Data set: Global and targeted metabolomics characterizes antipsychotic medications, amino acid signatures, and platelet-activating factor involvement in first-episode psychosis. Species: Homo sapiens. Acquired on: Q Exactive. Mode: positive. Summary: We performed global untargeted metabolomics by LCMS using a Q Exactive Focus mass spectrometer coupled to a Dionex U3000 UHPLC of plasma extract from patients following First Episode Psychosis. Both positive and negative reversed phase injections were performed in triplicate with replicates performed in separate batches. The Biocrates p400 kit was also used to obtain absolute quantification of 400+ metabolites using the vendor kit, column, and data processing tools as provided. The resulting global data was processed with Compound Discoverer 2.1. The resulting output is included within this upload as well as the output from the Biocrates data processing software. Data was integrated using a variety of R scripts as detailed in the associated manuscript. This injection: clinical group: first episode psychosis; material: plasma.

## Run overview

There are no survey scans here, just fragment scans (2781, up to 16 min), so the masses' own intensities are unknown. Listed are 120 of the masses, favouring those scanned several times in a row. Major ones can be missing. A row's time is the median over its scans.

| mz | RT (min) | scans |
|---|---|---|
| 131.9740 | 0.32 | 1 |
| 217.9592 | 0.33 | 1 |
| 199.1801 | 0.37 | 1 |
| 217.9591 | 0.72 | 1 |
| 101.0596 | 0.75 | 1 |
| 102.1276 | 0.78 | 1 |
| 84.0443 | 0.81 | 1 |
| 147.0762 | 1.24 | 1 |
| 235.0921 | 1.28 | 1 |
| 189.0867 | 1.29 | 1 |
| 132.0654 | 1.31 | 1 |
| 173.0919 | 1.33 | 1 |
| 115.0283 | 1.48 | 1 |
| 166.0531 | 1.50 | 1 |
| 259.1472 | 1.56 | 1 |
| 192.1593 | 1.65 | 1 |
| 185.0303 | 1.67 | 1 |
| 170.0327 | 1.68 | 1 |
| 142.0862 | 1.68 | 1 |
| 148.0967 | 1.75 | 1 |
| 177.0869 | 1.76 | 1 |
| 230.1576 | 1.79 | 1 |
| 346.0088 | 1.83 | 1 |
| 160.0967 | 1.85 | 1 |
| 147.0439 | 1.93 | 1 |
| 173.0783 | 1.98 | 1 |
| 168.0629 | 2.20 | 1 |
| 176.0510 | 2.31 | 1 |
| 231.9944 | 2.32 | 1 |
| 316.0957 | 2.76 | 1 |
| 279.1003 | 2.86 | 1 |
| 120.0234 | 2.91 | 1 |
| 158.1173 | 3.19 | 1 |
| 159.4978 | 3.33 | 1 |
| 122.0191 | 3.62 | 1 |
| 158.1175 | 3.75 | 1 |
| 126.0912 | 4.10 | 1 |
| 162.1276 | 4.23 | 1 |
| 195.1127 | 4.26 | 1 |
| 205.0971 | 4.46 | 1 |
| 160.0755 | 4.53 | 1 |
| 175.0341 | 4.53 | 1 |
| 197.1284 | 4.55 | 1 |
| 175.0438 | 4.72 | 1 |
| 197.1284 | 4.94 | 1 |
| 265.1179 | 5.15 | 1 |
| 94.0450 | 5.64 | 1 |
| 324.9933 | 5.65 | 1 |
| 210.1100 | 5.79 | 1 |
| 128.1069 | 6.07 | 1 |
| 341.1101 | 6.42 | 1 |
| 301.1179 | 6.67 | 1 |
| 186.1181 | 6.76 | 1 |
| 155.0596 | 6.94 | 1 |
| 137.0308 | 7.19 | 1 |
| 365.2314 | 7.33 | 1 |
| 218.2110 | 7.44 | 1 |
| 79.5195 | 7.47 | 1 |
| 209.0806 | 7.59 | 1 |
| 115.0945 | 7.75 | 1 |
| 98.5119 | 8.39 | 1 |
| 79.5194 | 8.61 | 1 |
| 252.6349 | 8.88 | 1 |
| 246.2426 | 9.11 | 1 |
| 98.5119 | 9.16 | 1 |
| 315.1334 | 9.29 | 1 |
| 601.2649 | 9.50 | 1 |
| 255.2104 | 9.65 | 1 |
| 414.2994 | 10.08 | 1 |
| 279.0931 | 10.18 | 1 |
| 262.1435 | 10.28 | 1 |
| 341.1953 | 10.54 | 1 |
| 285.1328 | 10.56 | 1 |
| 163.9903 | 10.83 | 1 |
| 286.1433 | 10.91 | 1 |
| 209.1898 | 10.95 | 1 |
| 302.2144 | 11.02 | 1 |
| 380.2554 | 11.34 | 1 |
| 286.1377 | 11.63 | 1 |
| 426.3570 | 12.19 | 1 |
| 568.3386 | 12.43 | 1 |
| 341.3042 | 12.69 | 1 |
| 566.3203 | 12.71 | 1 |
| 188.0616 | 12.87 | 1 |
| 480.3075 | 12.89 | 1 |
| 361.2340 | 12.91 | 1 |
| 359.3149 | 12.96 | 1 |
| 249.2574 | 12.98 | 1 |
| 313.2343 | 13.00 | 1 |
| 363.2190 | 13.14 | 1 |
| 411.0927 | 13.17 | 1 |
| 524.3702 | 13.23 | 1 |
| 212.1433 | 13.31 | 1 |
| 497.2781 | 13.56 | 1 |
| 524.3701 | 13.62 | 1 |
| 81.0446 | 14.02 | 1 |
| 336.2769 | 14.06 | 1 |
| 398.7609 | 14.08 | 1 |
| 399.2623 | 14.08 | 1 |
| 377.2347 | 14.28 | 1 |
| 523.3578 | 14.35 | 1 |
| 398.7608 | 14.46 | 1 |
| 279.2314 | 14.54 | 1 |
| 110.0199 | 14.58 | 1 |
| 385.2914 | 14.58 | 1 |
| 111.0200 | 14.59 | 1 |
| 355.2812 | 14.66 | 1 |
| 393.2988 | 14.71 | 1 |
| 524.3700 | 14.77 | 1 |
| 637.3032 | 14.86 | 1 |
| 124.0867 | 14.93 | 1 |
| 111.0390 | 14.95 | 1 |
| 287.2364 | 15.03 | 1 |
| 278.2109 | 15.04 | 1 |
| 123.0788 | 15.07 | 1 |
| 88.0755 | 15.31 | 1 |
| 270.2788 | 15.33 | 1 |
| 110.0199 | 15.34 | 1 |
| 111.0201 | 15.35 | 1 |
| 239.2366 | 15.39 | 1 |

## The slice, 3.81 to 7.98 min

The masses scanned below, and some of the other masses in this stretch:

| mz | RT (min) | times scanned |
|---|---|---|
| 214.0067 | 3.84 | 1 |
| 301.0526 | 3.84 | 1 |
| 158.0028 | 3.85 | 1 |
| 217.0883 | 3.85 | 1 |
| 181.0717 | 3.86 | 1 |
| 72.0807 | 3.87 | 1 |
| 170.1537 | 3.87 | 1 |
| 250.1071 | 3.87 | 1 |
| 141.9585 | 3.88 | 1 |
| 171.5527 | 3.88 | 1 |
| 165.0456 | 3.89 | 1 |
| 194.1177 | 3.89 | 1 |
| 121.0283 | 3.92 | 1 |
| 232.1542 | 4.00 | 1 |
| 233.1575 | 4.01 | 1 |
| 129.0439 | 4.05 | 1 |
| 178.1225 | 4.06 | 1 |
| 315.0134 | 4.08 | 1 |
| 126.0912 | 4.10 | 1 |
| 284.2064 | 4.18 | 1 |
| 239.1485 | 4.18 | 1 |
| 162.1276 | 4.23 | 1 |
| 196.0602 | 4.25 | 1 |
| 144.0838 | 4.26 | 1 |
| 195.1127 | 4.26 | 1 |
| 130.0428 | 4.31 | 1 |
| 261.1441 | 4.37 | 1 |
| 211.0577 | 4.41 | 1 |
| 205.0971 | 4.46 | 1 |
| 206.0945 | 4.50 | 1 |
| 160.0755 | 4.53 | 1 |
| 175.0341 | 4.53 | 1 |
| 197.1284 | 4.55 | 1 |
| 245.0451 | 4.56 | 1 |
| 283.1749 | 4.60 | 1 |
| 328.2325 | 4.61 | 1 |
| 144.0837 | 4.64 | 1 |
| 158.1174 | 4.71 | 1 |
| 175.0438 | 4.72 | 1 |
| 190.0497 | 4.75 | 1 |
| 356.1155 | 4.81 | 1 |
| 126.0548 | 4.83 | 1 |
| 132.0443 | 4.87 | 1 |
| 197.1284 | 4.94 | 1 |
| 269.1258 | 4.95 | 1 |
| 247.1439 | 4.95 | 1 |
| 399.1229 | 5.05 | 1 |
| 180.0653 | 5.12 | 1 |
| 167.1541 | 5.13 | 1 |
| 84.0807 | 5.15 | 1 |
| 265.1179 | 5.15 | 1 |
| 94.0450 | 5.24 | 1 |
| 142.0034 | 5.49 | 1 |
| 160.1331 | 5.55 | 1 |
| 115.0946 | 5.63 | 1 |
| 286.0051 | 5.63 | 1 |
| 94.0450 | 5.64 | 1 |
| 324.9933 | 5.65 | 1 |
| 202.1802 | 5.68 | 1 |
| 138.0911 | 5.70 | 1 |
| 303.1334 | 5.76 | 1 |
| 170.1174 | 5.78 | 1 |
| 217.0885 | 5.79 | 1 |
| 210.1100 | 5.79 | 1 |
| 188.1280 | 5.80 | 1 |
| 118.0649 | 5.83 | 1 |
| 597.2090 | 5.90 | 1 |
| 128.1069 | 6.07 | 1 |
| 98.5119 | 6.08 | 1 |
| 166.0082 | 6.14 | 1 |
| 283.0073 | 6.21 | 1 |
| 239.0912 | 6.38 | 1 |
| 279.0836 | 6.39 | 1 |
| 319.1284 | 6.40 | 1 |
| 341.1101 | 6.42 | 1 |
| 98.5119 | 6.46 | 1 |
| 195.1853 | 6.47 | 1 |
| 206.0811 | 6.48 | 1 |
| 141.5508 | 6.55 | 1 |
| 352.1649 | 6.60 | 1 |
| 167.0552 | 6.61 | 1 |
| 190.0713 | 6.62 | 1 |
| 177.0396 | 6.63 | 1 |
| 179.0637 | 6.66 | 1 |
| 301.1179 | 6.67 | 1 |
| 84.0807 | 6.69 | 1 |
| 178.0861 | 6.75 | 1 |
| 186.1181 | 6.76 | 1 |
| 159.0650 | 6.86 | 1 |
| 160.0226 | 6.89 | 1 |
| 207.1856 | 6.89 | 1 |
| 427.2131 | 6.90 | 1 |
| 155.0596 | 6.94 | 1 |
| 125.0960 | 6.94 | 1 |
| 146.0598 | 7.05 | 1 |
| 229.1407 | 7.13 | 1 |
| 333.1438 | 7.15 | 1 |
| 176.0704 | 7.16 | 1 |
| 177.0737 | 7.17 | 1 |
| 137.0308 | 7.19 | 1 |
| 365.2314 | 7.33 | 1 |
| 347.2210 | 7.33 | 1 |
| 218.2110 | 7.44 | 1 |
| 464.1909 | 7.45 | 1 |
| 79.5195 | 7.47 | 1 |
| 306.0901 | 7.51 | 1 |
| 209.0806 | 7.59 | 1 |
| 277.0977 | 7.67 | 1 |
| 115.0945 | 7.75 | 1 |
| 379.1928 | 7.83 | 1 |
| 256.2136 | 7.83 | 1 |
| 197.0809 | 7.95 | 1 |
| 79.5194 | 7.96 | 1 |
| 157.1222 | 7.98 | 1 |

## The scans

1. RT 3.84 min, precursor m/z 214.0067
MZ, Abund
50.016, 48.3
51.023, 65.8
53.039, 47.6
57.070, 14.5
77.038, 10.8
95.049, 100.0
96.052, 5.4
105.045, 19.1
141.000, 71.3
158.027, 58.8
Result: Formula: undetermined. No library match.

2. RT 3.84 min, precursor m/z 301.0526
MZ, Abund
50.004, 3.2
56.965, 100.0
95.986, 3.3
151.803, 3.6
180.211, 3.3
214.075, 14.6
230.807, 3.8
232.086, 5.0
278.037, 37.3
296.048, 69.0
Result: Probably not a sample metabolite as such: calcium adduct ion, CaC18H13O2+. Confidence 0.50.

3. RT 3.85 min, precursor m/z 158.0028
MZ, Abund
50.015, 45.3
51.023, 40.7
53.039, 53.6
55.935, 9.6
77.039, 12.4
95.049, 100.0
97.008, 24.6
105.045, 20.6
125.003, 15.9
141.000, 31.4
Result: Formula: undetermined. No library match.

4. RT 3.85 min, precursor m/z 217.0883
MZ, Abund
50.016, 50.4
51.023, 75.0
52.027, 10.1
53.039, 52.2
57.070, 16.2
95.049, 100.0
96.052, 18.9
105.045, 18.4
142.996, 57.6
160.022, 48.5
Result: By mass alone: 95.049 C6H7O+, 57.070 C4H9+, 53.039 C4H5+, 51.023 C4H3+. Formula: undetermined. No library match.

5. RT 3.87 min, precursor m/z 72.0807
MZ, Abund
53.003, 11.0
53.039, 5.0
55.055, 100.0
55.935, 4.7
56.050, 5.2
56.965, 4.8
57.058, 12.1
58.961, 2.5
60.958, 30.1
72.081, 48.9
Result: C4H10N+; most likely C4H9N as [M+H]+. No structure assigned. Confidence 0.99.
Ranked candidates for C4H9N [M+H]+: Pyrrolidine, C1CCNC1 (12%); 2,3-dimethylaziridine, CC1NC1C (4%); 2,2-dimethylaziridine, CC1(C)CN1 (4%); butan-2-imine, CCC(C)=N (3%); none of these (77%)
Peak formulas, by exact mass: m/z 55.055 C4H7+ (NH3 lost); m/z 56.050 C3H6N+ (CH4 lost); m/z 72.081 C4H10N+ precursor

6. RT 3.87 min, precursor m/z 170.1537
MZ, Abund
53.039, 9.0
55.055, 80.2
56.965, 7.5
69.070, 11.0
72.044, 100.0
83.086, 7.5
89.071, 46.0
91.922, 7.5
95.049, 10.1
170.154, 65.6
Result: C10H20NO+; most likely C10H19NO as [M+H]+. No structure assigned. Confidence 0.80.
Peak formulas, by exact mass: m/z 53.039 C4H5+ (C6H15NO lost); m/z 55.055 C4H7+ (C6H13NO lost); m/z 69.070 C5H9+ (C5H11NO lost); m/z 72.044 C3H6NO+ (C7H14 lost); m/z 83.086 C6H11+ (C4H9NO lost); m/z 170.154 C10H20NO+ precursor

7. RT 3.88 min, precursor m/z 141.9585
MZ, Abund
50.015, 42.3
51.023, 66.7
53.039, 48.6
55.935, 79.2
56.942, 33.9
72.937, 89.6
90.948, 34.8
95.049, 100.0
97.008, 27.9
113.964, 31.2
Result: Probably not a sample metabolite as such: iron adduct ion, FeC3H4NO2+. Confidence 0.97.

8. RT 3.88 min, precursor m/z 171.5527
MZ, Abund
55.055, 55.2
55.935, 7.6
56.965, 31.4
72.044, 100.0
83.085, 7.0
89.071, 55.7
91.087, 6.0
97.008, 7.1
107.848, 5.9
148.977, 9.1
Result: Likely inorganic or metal-containing ion. A better scan would help confirm this. Confidence 0.78.

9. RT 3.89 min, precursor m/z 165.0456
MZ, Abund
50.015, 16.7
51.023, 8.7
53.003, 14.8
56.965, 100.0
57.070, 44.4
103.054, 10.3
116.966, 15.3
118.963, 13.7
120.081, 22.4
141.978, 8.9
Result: By mass alone: 103.054 C8H7+, 51.023 C4H3+. Formula: undetermined. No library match.

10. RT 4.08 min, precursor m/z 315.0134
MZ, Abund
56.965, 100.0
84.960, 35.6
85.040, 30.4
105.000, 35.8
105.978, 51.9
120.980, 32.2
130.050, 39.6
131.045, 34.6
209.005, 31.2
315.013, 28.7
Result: By mass alone: 130.050 C5H8NO3+, 85.040 C3H5N2O+. Formula: undetermined. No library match.

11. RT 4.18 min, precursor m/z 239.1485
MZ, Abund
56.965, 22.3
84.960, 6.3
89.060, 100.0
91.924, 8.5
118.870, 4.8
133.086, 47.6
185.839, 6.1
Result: The ion is C10H23O6+. Confidence 1.00. Class: Organooxygen compounds. May be an in-source fragment.
Peak formulas, by exact mass: m/z 89.060 C4H9O2+ (C6H14O4 lost); m/z 133.086 C6H13O3+ (C4H10O3 lost)

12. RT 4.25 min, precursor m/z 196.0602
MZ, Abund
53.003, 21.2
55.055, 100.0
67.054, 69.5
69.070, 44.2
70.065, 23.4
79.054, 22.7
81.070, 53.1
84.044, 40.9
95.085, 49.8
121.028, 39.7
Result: C9H10NO4+; most likely C9H9NO4 as [M+H]+. No structure assigned. Confidence 0.99.
Peak formulas, by exact mass: m/z 53.003 C3HO+ (C6H9NO3 lost); m/z 55.055 C4H7+ (C5H3NO4 lost); m/z 67.054 C5H7+ (C4H3NO4 lost); m/z 79.054 C6H7+ (C3H3NO4 lost); m/z 81.070 C6H9+ (C3HNO4 lost); m/z 84.044 C4H6NO+ (C5H4O3 lost); m/z 121.028 C7H5O2+ (C2H5NO2 lost)

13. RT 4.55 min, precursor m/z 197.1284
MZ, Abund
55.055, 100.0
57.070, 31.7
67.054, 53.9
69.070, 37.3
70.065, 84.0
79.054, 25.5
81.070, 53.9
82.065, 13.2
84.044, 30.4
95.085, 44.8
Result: The ion is C10H17N2O2+. Confidence 0.93.
Peak formulas, by exact mass: m/z 55.055 C4H7+ (C6H10N2O2 lost); m/z 57.070 C4H9+ (C6H8N2O2 lost); m/z 67.054 C5H7+ (C5H10N2O2 lost); m/z 69.070 C5H9+ (C5H8N2O2 lost); m/z 70.065 C4H8N+ (C6H9NO2 lost); m/z 79.054 C6H7+ (C4H10N2O2 lost); m/z 81.070 C6H9+ (C4H8N2O2 lost); m/z 82.065 C5H8N+ (C5H9NO2 lost); m/z 84.044 C4H6NO+ (C6H11NO lost); m/z 95.085 C7H11+ (C3H6N2O2 lost)

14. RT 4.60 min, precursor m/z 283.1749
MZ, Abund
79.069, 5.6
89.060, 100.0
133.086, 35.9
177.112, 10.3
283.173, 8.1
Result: Best structure, with high confidence: Hexaethylene glycol, OCCOCCOCCOCCOCCOCCO (C12H26O7, [M+H]+). Confidence 0.94. Class: Organooxygen compounds.
Ranked candidates for C12H26O7 [M+H]+: Hexaethylene glycol, OCCOCCOCCOCCOCCOCCO (94%); none of these (6%)
Peak formulas, by exact mass: m/z 89.060 C4H9O2+ (C8H18O5 lost); m/z 133.086 C6H13O3+ (C6H14O4 lost); m/z 177.112 C8H17O4+ (C4H10O3 lost); m/z 283.173 C12H27O7+ precursor

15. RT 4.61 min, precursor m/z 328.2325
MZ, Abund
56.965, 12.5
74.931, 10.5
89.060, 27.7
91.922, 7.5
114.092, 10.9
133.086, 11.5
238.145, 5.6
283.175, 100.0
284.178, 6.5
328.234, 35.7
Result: Tentatively CCOCCOCCOCCOCCOCCOCCO (C14H30O7, [M+NH4]+). Confidence 0.58. Class: Organooxygen compounds.
Ranked candidates for C14H30O7 [M+NH4]+: CCOCCOCCOCCOCCOCCOCCO (58%); none of these (42%)
Peak formulas, by exact mass: m/z 89.060 C4H9O2+; m/z 133.086 C6H13O3+; m/z 283.175 C12H27O7+ (C2H7N lost); m/z 328.234 C14H34NO7+ precursor

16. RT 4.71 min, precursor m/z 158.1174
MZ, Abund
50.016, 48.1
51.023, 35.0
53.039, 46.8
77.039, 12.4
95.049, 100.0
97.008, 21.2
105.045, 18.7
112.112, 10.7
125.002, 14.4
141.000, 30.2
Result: C8H16NO2+; most likely C8H15NO2 as [M+H]+. No structure assigned. Confidence 0.70.
Peak formulas, by exact mass: m/z 50.016 C4H2+•; m/z 51.023 C4H3+; m/z 53.039 C4H5+ (C4H11NO2 lost); m/z 77.039 C6H5+; m/z 95.049 C6H7O+; m/z 112.112 C7H14N+ (CH2O2 lost)

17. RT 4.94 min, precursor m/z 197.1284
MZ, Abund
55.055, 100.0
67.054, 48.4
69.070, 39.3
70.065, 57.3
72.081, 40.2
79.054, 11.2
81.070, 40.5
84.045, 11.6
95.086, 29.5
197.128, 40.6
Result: The ion is C10H17N2O2+. Confidence 0.93.
Peak formulas, by exact mass: m/z 55.055 C4H7+ (C6H10N2O2 lost); m/z 67.054 C5H7+ (C5H10N2O2 lost); m/z 69.070 C5H9+ (C5H8N2O2 lost); m/z 70.065 C4H8N+ (C6H9NO2 lost); m/z 72.081 C4H10N+ (C6H7NO2 lost); m/z 79.054 C6H7+ (C4H10N2O2 lost); m/z 81.070 C6H9+ (C4H8N2O2 lost); m/z 84.045 C4H6NO+ (C6H11NO lost); m/z 95.086 C7H11+ (C3H6N2O2 lost); m/z 197.128 C10H17N2O2+ precursor

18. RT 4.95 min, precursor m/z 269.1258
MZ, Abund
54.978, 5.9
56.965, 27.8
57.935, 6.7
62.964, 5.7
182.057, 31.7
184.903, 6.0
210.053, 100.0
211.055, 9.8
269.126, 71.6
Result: [M+Na]+ of C14H18N2O2, probably Hypaphorine, C[N+](C)(C)C(Cc1c[nH]c2ccccc12)C(=O)O. Confidence 0.78.
Ranked candidates: Hypaphorine, C[N+](C)(C)C(Cc1c[nH]c2ccccc12)C(=O)O as [M+Na]+ (78%); 3-(1H-indol-3-yl)-2-(propylamino)propanoic acid, CCCNC(Cc1c[nH]c2ccccc12)C(=O)O as [M+Na]+ (7%); none of these (15%)
Peak formulas, by exact mass: m/z 54.978 NaO2+; m/z 182.057 C10H9NNaO+ (C4H9NO lost); m/z 210.053 C11H9NNaO2+ (C3H9N lost); m/z 269.126 C14H18N2NaO2+ precursor

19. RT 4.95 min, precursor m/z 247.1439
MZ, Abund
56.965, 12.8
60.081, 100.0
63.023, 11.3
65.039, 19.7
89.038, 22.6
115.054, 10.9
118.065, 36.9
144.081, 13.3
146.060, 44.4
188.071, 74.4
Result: Comes out with scan 18, and the two masses fit one molecule, C14H18N2O2, as [M+Na]+ there and [M+H]+ here. From this scan alone: [M]+ of C14H19N2O2. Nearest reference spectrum Hypaphorine, C[N+](C)(C)C(Cc1c[nH]c2ccccc12)C(=O)O; the fit is partial, so an isomer is as likely. Compound class: Carboxylic acids and derivatives.
Peak formulas, by exact mass: m/z 60.081 C3H10N+ (C11H9NO2 lost); m/z 63.023 C5H3+ (C9H16N2O2 lost); m/z 65.039 C5H5+ (C9H14N2O2 lost); m/z 89.038 C7H5+ (C7H14N2O2 lost); m/z 115.054 C9H7+ (C5H12N2O2 lost); m/z 118.065 C8H8N+ (C6H11NO2 lost); m/z 144.081 C10H10N+ (C4H9NO2 lost); m/z 146.060 C9H8NO+ (C5H11NO lost); m/z 188.071 C11H10NO2+ (C3H9N lost)

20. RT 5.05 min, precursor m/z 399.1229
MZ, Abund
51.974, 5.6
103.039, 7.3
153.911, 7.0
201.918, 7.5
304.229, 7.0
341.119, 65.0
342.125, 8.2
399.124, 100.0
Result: By mass alone: 103.039 C4H7O3+. Formula candidates: C22H20FO6+ 0.41. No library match.

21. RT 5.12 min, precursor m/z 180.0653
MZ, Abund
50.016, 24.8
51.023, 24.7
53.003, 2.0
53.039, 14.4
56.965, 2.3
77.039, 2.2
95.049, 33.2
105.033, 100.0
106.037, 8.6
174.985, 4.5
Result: The ion is C9H10NO3+. Confidence 1.00. Class: Benzene and substituted derivatives.
Peak formulas, by exact mass: m/z 50.016 C4H2+•; m/z 51.023 C4H3+ (C5H7NO3 lost); m/z 53.039 C4H5+ (C5H5NO3 lost); m/z 95.049 C6H7O+ (C3H3NO2 lost); m/z 105.033 C7H5O+ (C2H5NO2 lost)

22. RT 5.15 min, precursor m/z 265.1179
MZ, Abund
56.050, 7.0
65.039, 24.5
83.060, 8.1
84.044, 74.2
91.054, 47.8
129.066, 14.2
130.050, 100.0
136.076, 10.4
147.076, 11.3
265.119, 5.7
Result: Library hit: Phenylacetylglutamine; C13H16N2O4; [M+H]+; NC(=O)CCC(NC(=O)Cc1ccccc1)C(=O)O. Regioisomers cannot be ruled out by MS2. Belongs to Carboxylic acids and derivatives.
Peak formulas, by exact mass: m/z 56.050 C3H6N+; m/z 83.060 C4H7N2+ (C9H10O4 lost); m/z 84.044 C4H6NO+ (C9H11NO3 lost); m/z 91.054 C7H7+ benzyl/tropylium; m/z 129.066 C5H9N2O2+ (C8H8O2 lost); m/z 130.050 C5H8NO3+ (C8H9NO lost); m/z 136.076 C8H10NO+ (C5H7NO3 lost); m/z 147.076 C5H11N2O3+ (C8H6O lost); m/z 265.119 C13H17N2O4+ precursor

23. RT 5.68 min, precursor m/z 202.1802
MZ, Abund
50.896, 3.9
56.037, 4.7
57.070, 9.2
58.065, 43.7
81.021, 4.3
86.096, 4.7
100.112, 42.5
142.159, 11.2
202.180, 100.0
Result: The ion is C11H24NO2+. Confidence 0.97.
Peak formulas, by exact mass: m/z 57.070 C4H9+ (C7H15NO2 lost); m/z 58.065 C3H8N+ (C8H16O2 lost); m/z 86.096 C5H12N+ (C6H12O2 lost); m/z 100.112 C6H14N+ (C5H10O2 lost); m/z 142.159 C9H20N+ (C2H4O2 lost); m/z 202.180 C11H24NO2+ precursor

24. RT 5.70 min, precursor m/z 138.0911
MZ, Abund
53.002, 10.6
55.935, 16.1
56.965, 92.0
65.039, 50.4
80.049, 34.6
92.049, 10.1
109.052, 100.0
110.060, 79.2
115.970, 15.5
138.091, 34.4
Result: C8H12NO+; most likely C8H11NO as [M+H]+. No structure assigned. Confidence 0.97. Class: Phenol ethers.
Ranked candidates for C8H11NO [M+H]+: o-phenetidine, CCOc1ccccc1N (49%); p-phenetidine, CCOc1ccc(N)cc1 (11%); none of these (40%)
Peak formulas, by exact mass: m/z 53.002 C3HO+ (C5H11N lost); m/z 65.039 C5H5+ (C3H7NO lost); m/z 80.049 C5H6N+ (C3H6O lost); m/z 92.049 C6H6N+ (C2H6O lost); m/z 109.052 C6H7NO+•; m/z 110.060 C6H8NO+ (C2H4 lost); m/z 138.091 C8H12NO+ precursor

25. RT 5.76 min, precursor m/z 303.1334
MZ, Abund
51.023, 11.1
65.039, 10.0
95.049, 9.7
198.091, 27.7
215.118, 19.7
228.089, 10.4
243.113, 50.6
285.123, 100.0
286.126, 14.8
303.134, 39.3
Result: C16H19N2O4+; most likely C16H18N2O4 as [M+H]+. No structure assigned. Confidence 0.97.
Ranked candidates for C16H18N2O4 [M+H]+: C=CC1=C(C)C(=O)NC1=CC1=C(C)C(CCC(=O)O)C(=O)N1 (25%); C=CC1=C(C)C(=CC2=C(C)C(CCC(=O)O)C(=O)N2)NC1=O (20%); none of these (55%)
Peak formulas, by exact mass: m/z 51.023 C4H3+; m/z 65.039 C5H5+; m/z 95.049 C6H7O+; m/z 198.091 C13H12NO+ (C3H7NO3 lost); m/z 215.118 C13H15N2O+ (C3H4O3 lost); m/z 228.089 C13H12N2O2+•; m/z 243.113 C14H15N2O2+ (C2H4O2 lost); m/z 285.123 C16H17N2O3+ (H2O lost); m/z 303.134 C16H19N2O4+ precursor

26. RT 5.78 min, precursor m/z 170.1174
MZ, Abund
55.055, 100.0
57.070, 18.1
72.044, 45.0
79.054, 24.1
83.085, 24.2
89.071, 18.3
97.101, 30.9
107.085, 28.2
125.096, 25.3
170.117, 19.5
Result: The ion is C9H16NO2+. Confidence 1.00.
Peak formulas, by exact mass: m/z 55.055 C4H7+ (C5H9NO2 lost); m/z 57.070 C4H9+ (C5H7NO2 lost); m/z 72.044 C3H6NO+ (C6H10O lost); m/z 79.054 C6H7+ (C3H9NO2 lost); m/z 83.085 C6H11+ (C3H5NO2 lost); m/z 97.101 C7H13+ (C2H3NO2 lost); m/z 107.085 C8H11+ (CH5NO2 lost); m/z 125.096 C8H13O+ (CH3NO lost); m/z 170.117 C9H16NO2+ precursor

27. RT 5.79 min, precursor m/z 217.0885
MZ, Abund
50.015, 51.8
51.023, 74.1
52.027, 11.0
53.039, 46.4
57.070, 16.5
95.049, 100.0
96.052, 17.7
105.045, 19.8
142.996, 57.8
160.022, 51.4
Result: By mass alone: 95.049 C6H7O+, 57.070 C4H9+, 53.039 C4H5+, 51.023 C4H3+. Formula: undetermined. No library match.

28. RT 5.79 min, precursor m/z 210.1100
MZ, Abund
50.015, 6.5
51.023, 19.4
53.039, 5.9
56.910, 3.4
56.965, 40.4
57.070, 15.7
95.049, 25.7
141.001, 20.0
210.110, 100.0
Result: Ion formula probably C9H17NNaO3+. Another ion of the same compound would help confirm this. Confidence 0.57.
Peak formulas, by exact mass: m/z 50.015 C4H2+•; m/z 51.023 C4H3+; m/z 53.039 C4H5+ (C5H12NNaO3 lost); m/z 57.070 C4H9+ (C5H8NNaO3 lost); m/z 95.049 C6H7O+; m/z 210.110 C9H17NNaO3+ precursor

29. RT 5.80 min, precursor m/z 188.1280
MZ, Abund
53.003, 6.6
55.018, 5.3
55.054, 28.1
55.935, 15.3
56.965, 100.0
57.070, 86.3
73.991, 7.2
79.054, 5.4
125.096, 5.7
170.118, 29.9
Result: Ion formula probably C9H18NO3+. Confidence 0.54.
Peak formulas, by exact mass: m/z 53.003 C3HO+; m/z 55.018 C3H3O+ (C6H15NO2 lost); m/z 55.054 C4H7+ (C5H11NO3 lost); m/z 57.070 C4H9+ (C5H9NO3 lost); m/z 79.054 C6H7+; m/z 125.096 C8H13O+ (CH5NO2 lost); m/z 170.118 C9H16NO2+ (H2O lost)

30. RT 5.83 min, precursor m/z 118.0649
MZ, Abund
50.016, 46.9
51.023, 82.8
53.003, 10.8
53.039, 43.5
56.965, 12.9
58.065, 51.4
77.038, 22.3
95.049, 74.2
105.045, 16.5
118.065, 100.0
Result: The ion is C8H8N+. Confidence 0.99.
Peak formulas, by exact mass: m/z 50.016 C4H2+•; m/z 51.023 C4H3+ (C4H5N lost); m/z 53.039 C4H5+ (C4H3N lost); m/z 77.038 C6H5+ (C2H3N lost); m/z 118.065 C8H8N+ precursor

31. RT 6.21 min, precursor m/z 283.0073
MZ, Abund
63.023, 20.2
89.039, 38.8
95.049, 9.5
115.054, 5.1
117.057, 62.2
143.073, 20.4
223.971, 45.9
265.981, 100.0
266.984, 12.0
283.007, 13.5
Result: C11H12BrN2O2+; most likely C11H11BrN2O2 as [M+H]+. No structure assigned. Confidence 1.00. Class: Indoles and derivatives.
Ranked candidates for C11H11BrN2O2 [M+H]+: 2-amino-3-(6-bromo-1H-indol-3-yl)propanoic acid, NC(Cc1c[nH]c2cc(Br)ccc12)C(=O)O (33%); 5-Bromo-tryptophan, NC(Cc1c[nH]c2ccc(Br)cc12)C(=O)O (22%); none of these (45%)
Peak formulas, by exact mass: m/z 63.023 C5H3+; m/z 89.039 C7H5+ (C4H7BrN2O2 lost); m/z 95.049 C6H7O+ (C5H5BrN2O lost); m/z 115.054 C9H7+ (C2H5BrN2O2 lost); m/z 117.057 C8H7N+•; m/z 143.073 C10H9N+•; m/z 223.971 C9H7BrNO+ (C2H5NO lost); m/z 265.981 C11H9BrNO2+ (NH3 lost); m/z 283.007 C11H12BrN2O2+ precursor

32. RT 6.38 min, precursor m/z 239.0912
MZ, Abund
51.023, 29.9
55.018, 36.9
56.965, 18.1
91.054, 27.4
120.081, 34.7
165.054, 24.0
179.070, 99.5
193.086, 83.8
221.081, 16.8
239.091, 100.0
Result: Formula only (level 4): C12H14O5, [M+H]+.
Peak formulas, by exact mass: m/z 51.023 C4H3+ (C8H12O5 lost); m/z 55.018 C3H3O+ (C9H12O4 lost); m/z 91.054 C7H7+ (C5H8O5 lost); m/z 165.054 C9H9O3+ (C3H6O2 lost); m/z 179.070 C10H11O3+ (C2H4O2 lost); m/z 193.086 C11H13O3+ (CH2O2 lost); m/z 221.081 C12H13O4+ (H2O lost); m/z 239.091 C12H15O5+ precursor

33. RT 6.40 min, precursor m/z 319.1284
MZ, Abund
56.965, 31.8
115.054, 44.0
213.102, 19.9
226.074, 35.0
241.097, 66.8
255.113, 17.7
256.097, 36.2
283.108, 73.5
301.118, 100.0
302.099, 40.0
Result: C16H19N2O5+; most likely C16H18N2O5 as [M+H]+. No structure assigned. Confidence 0.95.
Ranked candidates for C16H18N2O5 [M+H]+: C=CC1=C(C)C(=O)NC1(O)C=C1NC(=O)C(CCC(=O)O)=C1C (7%); C=CC1=C(C)C(O)(C=C2NC(=O)C(CCC(=O)O)=C2C)NC1=O (4%); none of these (89%)
Peak formulas, by exact mass: m/z 115.054 C9H7+; m/z 213.102 C13H13N2O+ (C3H6O4 lost); m/z 226.074 C13H10N2O2+•; m/z 241.097 C14H13N2O2+ (C2H6O3 lost); m/z 255.113 C15H15N2O2+ (CH2O2 + H2O lost); m/z 256.097 C15H14NO3+ (CH5NO2 lost); m/z 283.108 C16H15N2O3+ (2 H2O lost); m/z 301.118 C16H17N2O4+ (H2O lost)

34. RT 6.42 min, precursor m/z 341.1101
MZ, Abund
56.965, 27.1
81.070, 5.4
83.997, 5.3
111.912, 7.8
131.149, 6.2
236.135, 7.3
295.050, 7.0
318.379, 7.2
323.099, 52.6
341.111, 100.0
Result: Comes out with scan 33, and the two masses fit one molecule, C16H18N2O5, as [M+H]+ there and [M+Na]+ here. So this ion is probably C16H18N2NaO5+.
Peak formulas, by exact mass: m/z 81.070 C6H9+; m/z 323.099 C16H16N2NaO4+ (H2O lost); m/z 341.111 C16H18N2NaO5+ precursor

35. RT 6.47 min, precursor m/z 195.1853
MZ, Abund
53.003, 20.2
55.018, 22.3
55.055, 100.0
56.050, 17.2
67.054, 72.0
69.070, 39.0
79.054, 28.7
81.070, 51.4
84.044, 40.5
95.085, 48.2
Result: The ion is C12H23N2+. Confidence 0.99. Class: Organonitrogen compounds.
Peak formulas, by exact mass: m/z 55.055 C4H7+ (C8H16N2 lost); m/z 56.050 C3H6N+ (C9H17N lost); m/z 67.054 C5H7+ (C7H16N2 lost); m/z 69.070 C5H9+ (C7H14N2 lost); m/z 79.054 C6H7+ (C6H16N2 lost); m/z 81.070 C6H9+ (C6H14N2 lost); m/z 95.085 C7H11+ (C5H12N2 lost)

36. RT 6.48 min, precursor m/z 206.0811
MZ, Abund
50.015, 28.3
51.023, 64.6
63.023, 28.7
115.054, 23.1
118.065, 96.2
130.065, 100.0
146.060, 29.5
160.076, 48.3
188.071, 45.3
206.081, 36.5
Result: [M+H]+ of C11H11NO3. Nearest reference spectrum Indolelactic acid, O=C(O)C(O)Cc1c[nH]c2ccccc12; the fit is partial, so an isomer is as likely. Belongs to Organoheterocyclic compounds / Indoles and derivatives.
Peak formulas, by exact mass: m/z 115.054 C9H7+ (C2H5NO3 lost); m/z 118.065 C8H8N+ (C3H4O3 lost); m/z 130.065 C9H8N+ (C2H4O3 lost); m/z 146.060 C9H8NO+ (C2H4O2 lost); m/z 160.076 C10H10NO+ (CH2O2 lost); m/z 188.071 C11H10NO2+ (H2O lost); m/z 206.081 C11H12NO3+ precursor

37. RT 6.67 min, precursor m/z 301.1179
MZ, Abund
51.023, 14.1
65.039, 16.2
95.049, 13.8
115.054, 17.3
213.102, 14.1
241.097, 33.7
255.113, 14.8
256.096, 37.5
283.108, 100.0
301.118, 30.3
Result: C16H17N2O4+; most likely C16H16N2O4 as [M+H]+. No structure assigned. Confidence 0.76.
Peak formulas, by exact mass: m/z 51.023 C4H3+; m/z 65.039 C5H5+; m/z 95.049 C6H7O+; m/z 115.054 C9H7+ (C7H10N2O4 lost); m/z 213.102 C13H13N2O+ (C3H4O3 lost); m/z 241.097 C14H13N2O2+ (C2H4O2 lost); m/z 255.113 C15H15N2O2+ (CH2O2 lost); m/z 256.096 C15H14NO3+ (CH3NO lost); m/z 283.108 C16H15N2O3+ (H2O lost); m/z 301.118 C16H17N2O4+ precursor

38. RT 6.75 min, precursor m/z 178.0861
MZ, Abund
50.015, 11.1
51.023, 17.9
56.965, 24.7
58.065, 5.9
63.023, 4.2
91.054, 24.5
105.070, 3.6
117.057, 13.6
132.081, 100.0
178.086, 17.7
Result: C10H12NO2+; most likely C10H11NO2 as [M+H]+. No structure assigned. Confidence 0.96.
Peak formulas, by exact mass: m/z 50.015 C4H2+•; m/z 51.023 C4H3+ (C6H9NO2 lost); m/z 58.065 C3H8N+ (C7H4O2 lost); m/z 63.023 C5H3+ (C5H9NO2 lost); m/z 91.054 C7H7+ (C3H5NO2 lost); m/z 117.057 C8H7N+•; m/z 132.081 C9H10N+ (CH2O2 lost); m/z 178.086 C10H12NO2+ precursor

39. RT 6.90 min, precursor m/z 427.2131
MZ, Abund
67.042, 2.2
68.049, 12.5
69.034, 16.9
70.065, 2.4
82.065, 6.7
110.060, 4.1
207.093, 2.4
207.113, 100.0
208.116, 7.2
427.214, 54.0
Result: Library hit: Paliperidone; C23H27FN4O3; [M+H]+; Cc1nc2n(c(=O)c1CCN1CCC(c3noc4cc(F)ccc34)CC1)CCCC2O. Belongs to Organoheterocyclic compounds > Pyridopyrimidines.
Peak formulas, by exact mass: m/z 68.049 C4H6N+; m/z 69.034 C4H5O+; m/z 82.065 C5H8N+; m/z 110.060 C6H8NO+; m/z 207.113 C11H15N2O2+; m/z 427.214 C23H28FN4O3+ precursor

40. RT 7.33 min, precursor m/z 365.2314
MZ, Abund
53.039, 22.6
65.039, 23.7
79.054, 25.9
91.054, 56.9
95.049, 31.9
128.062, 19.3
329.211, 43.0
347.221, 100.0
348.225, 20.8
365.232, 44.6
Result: The ion is C21H33O5+. Confidence 1.00.
Peak formulas, by exact mass: m/z 53.039 C4H5+; m/z 65.039 C5H5+; m/z 79.054 C6H7+; m/z 91.054 C7H7+; m/z 95.049 C6H7O+; m/z 128.062 C10H8+•; m/z 329.211 C21H29O3+ (2 H2O lost); m/z 347.221 C21H31O4+ (H2O lost); m/z 365.232 C21H33O5+ precursor

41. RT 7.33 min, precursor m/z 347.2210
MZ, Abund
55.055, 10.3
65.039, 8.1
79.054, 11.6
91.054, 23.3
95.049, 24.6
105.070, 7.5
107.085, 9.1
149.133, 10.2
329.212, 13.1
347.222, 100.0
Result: The ion is C21H31O4+. Confidence 1.00.
Peak formulas, by exact mass: m/z 55.055 C4H7+; m/z 65.039 C5H5+; m/z 79.054 C6H7+; m/z 91.054 C7H7+; m/z 95.049 C6H7O+; m/z 105.070 C8H9+; m/z 107.085 C8H11+; m/z 149.133 C11H17+ (C10H14O4 lost); m/z 329.212 C21H29O3+ (H2O lost); m/z 347.222 C21H31O4+ precursor

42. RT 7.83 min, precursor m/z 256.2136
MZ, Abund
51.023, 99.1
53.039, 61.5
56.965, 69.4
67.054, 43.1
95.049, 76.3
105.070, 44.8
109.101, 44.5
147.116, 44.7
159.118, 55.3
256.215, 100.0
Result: By mass alone: 53.039 C4H5+, 51.023 C4H3+. Formula: undetermined. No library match.

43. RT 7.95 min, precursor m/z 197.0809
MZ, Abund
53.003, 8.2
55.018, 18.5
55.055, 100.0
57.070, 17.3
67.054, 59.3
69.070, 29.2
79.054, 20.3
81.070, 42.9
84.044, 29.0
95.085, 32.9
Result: The ion is C10H13O4+. Confidence 0.97.
Peak formulas, by exact mass: m/z 53.003 C3HO+ (C7H12O3 lost); m/z 55.018 C3H3O+ (C7H10O3 lost); m/z 55.055 C4H7+ (C6H6O4 lost); m/z 57.070 C4H9+ (C6H4O4 lost); m/z 67.054 C5H7+ (C5H6O4 lost); m/z 69.070 C5H9+ (C5H4O4 lost); m/z 79.054 C6H7+ (C4H6O4 lost); m/z 81.070 C6H9+ (C4H4O4 lost); m/z 95.085 C7H11+ (C3H2O4 lost)

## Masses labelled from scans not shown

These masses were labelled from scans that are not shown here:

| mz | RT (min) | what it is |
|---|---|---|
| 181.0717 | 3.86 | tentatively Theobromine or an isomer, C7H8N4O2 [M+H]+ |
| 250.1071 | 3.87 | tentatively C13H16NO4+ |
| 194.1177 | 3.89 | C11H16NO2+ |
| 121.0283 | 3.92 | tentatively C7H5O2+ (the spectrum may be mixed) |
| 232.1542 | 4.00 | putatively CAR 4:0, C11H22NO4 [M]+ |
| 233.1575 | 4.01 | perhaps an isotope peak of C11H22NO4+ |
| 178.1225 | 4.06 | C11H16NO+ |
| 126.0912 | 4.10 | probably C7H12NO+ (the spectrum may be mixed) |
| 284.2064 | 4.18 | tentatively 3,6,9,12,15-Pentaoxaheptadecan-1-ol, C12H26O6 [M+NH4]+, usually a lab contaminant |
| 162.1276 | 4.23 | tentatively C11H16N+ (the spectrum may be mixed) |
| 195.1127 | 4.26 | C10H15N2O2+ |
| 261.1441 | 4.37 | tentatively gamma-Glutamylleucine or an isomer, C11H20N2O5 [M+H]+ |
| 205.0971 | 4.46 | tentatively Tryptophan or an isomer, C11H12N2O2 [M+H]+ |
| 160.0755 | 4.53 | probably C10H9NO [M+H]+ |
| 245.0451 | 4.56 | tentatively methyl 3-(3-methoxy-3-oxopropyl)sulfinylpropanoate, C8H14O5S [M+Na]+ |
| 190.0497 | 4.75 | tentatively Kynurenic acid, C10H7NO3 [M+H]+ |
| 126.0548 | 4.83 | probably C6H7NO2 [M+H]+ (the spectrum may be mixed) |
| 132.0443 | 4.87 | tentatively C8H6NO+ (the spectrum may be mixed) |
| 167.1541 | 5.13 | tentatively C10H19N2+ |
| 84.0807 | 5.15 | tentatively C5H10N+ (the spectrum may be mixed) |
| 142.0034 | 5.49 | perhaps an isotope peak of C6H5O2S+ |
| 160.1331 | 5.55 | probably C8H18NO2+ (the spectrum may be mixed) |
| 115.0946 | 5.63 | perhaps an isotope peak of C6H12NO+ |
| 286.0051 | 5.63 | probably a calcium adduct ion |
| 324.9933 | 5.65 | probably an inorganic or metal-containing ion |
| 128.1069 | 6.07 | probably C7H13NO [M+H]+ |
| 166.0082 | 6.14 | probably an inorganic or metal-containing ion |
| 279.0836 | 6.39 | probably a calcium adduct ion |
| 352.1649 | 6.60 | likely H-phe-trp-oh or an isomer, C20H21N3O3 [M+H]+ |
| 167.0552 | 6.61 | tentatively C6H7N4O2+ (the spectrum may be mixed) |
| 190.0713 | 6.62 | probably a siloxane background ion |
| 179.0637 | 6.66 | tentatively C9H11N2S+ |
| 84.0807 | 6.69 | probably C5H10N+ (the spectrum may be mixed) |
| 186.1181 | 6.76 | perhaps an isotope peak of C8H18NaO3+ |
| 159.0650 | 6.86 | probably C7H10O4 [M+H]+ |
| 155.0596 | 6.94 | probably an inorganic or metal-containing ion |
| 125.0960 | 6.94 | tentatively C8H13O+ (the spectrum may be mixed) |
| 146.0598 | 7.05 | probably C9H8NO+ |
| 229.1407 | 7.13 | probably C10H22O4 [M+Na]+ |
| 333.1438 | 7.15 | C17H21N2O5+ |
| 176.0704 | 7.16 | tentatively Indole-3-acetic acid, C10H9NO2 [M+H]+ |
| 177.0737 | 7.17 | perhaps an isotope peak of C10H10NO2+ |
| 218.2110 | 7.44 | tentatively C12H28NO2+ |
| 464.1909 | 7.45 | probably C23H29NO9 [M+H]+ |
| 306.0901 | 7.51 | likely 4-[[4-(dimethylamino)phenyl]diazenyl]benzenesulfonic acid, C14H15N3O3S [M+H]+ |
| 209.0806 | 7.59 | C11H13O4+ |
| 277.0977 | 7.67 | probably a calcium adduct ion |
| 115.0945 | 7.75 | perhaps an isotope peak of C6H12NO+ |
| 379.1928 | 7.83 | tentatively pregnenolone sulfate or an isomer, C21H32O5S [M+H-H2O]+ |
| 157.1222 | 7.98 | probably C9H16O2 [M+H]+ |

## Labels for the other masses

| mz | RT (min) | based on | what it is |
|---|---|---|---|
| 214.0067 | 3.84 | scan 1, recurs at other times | unassigned (perhaps background, or a peak's tail) |
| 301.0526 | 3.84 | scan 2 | probably a calcium adduct ion |
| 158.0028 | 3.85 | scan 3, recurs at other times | unassigned (perhaps background, or a peak's tail) |
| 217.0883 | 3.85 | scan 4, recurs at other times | unassigned (perhaps background, or a peak's tail) |
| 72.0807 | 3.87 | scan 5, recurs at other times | probably C4H9N [M+H]+ (perhaps background, or a peak's tail) |
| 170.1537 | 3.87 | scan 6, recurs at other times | probably C10H19NO [M+H]+ (perhaps background, or a peak's tail) |
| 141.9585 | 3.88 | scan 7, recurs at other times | probably an iron adduct ion (perhaps background, or a peak's tail) |
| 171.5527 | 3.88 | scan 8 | probably an inorganic or metal-containing ion |
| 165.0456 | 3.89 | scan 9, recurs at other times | unassigned (perhaps background, or a peak's tail) |
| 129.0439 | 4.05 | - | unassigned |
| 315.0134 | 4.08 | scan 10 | unassigned |
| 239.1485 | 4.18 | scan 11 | C10H23O6+ |
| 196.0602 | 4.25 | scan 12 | probably C9H9NO4 [M+H]+ |
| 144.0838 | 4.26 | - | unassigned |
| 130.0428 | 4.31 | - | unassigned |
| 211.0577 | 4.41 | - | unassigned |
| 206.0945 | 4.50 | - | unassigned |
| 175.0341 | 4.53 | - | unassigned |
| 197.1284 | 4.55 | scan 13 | C10H17N2O2+ |
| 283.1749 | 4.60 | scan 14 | Hexaethylene glycol, C12H26O7 [M+H]+, usually a lab contaminant |
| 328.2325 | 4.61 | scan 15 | tentatively CCOCCOCCOCCOCCOCCOCCO, C14H30O7 [M+NH4]+, usually a lab contaminant |
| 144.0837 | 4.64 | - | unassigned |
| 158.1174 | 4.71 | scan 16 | probably C8H15NO2 [M+H]+ |
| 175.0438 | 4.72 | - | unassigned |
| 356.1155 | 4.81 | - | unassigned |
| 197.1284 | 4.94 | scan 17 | C10H17N2O2+ |
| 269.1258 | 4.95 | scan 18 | likely Hypaphorine, C14H18N2O2 [M+Na]+ |
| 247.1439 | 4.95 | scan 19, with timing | tentatively Hypaphorine or an isomer, C14H19N2O2 [M]+, though it may just be [M+H]+ of the molecule that gives 269.1258 (likely Hypaphorine) |
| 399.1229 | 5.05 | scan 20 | unassigned |
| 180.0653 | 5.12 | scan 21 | C9H10NO3+ |
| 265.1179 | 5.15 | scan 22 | putatively Phenylacetylglutamine, C13H16N2O4 [M+H]+ |
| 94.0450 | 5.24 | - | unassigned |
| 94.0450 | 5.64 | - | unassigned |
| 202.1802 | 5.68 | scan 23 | C11H24NO2+ |
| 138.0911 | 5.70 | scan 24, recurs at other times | probably C8H11NO [M+H]+ (perhaps background, or a peak's tail) |
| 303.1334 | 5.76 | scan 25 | probably C16H18N2O4 [M+H]+ |
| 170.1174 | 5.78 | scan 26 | C9H16NO2+ |
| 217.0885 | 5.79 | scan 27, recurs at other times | unassigned (perhaps background, or a peak's tail) |
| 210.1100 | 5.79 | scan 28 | tentatively C9H17NNaO3+ |
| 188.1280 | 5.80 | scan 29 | tentatively C9H18NO3+ |
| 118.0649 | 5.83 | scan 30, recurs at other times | C8H8N+ (perhaps background, or a peak's tail) |
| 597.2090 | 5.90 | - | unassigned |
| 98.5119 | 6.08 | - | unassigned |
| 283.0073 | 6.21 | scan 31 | probably C11H11BrN2O2 [M+H]+ |
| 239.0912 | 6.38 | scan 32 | probably C12H14O5 [M+H]+ |
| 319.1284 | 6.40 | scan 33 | probably C16H18N2O5 [M+H]+ |
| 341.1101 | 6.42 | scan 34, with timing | probably [M+Na]+ of the molecule that gives 319.1284 (C16H18N2O5) |
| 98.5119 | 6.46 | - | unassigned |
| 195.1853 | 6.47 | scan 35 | C12H23N2+ |
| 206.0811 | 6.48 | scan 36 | tentatively Indolelactic acid or an isomer, C11H11NO3 [M+H]+ |
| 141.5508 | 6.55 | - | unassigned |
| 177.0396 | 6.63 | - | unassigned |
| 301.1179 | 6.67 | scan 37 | probably C16H16N2O4 [M+H]+ |
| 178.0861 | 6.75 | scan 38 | probably C10H11NO2 [M+H]+ |
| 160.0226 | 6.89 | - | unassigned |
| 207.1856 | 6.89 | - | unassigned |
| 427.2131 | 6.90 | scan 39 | putatively Paliperidone, C23H27FN4O3 [M+H]+ |
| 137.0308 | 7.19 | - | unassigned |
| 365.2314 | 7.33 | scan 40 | C21H33O5+ |
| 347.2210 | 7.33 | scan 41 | C21H31O4+ |
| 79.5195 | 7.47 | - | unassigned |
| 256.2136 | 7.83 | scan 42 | unassigned |
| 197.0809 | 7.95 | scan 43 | C10H13O4+ |
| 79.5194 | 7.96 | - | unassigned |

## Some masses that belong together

- At 6.40 min, 2 masses probably come from one molecule, C16H18N2O5: 319.1284 [M+H]+ and 341.1101 [M+Na]+.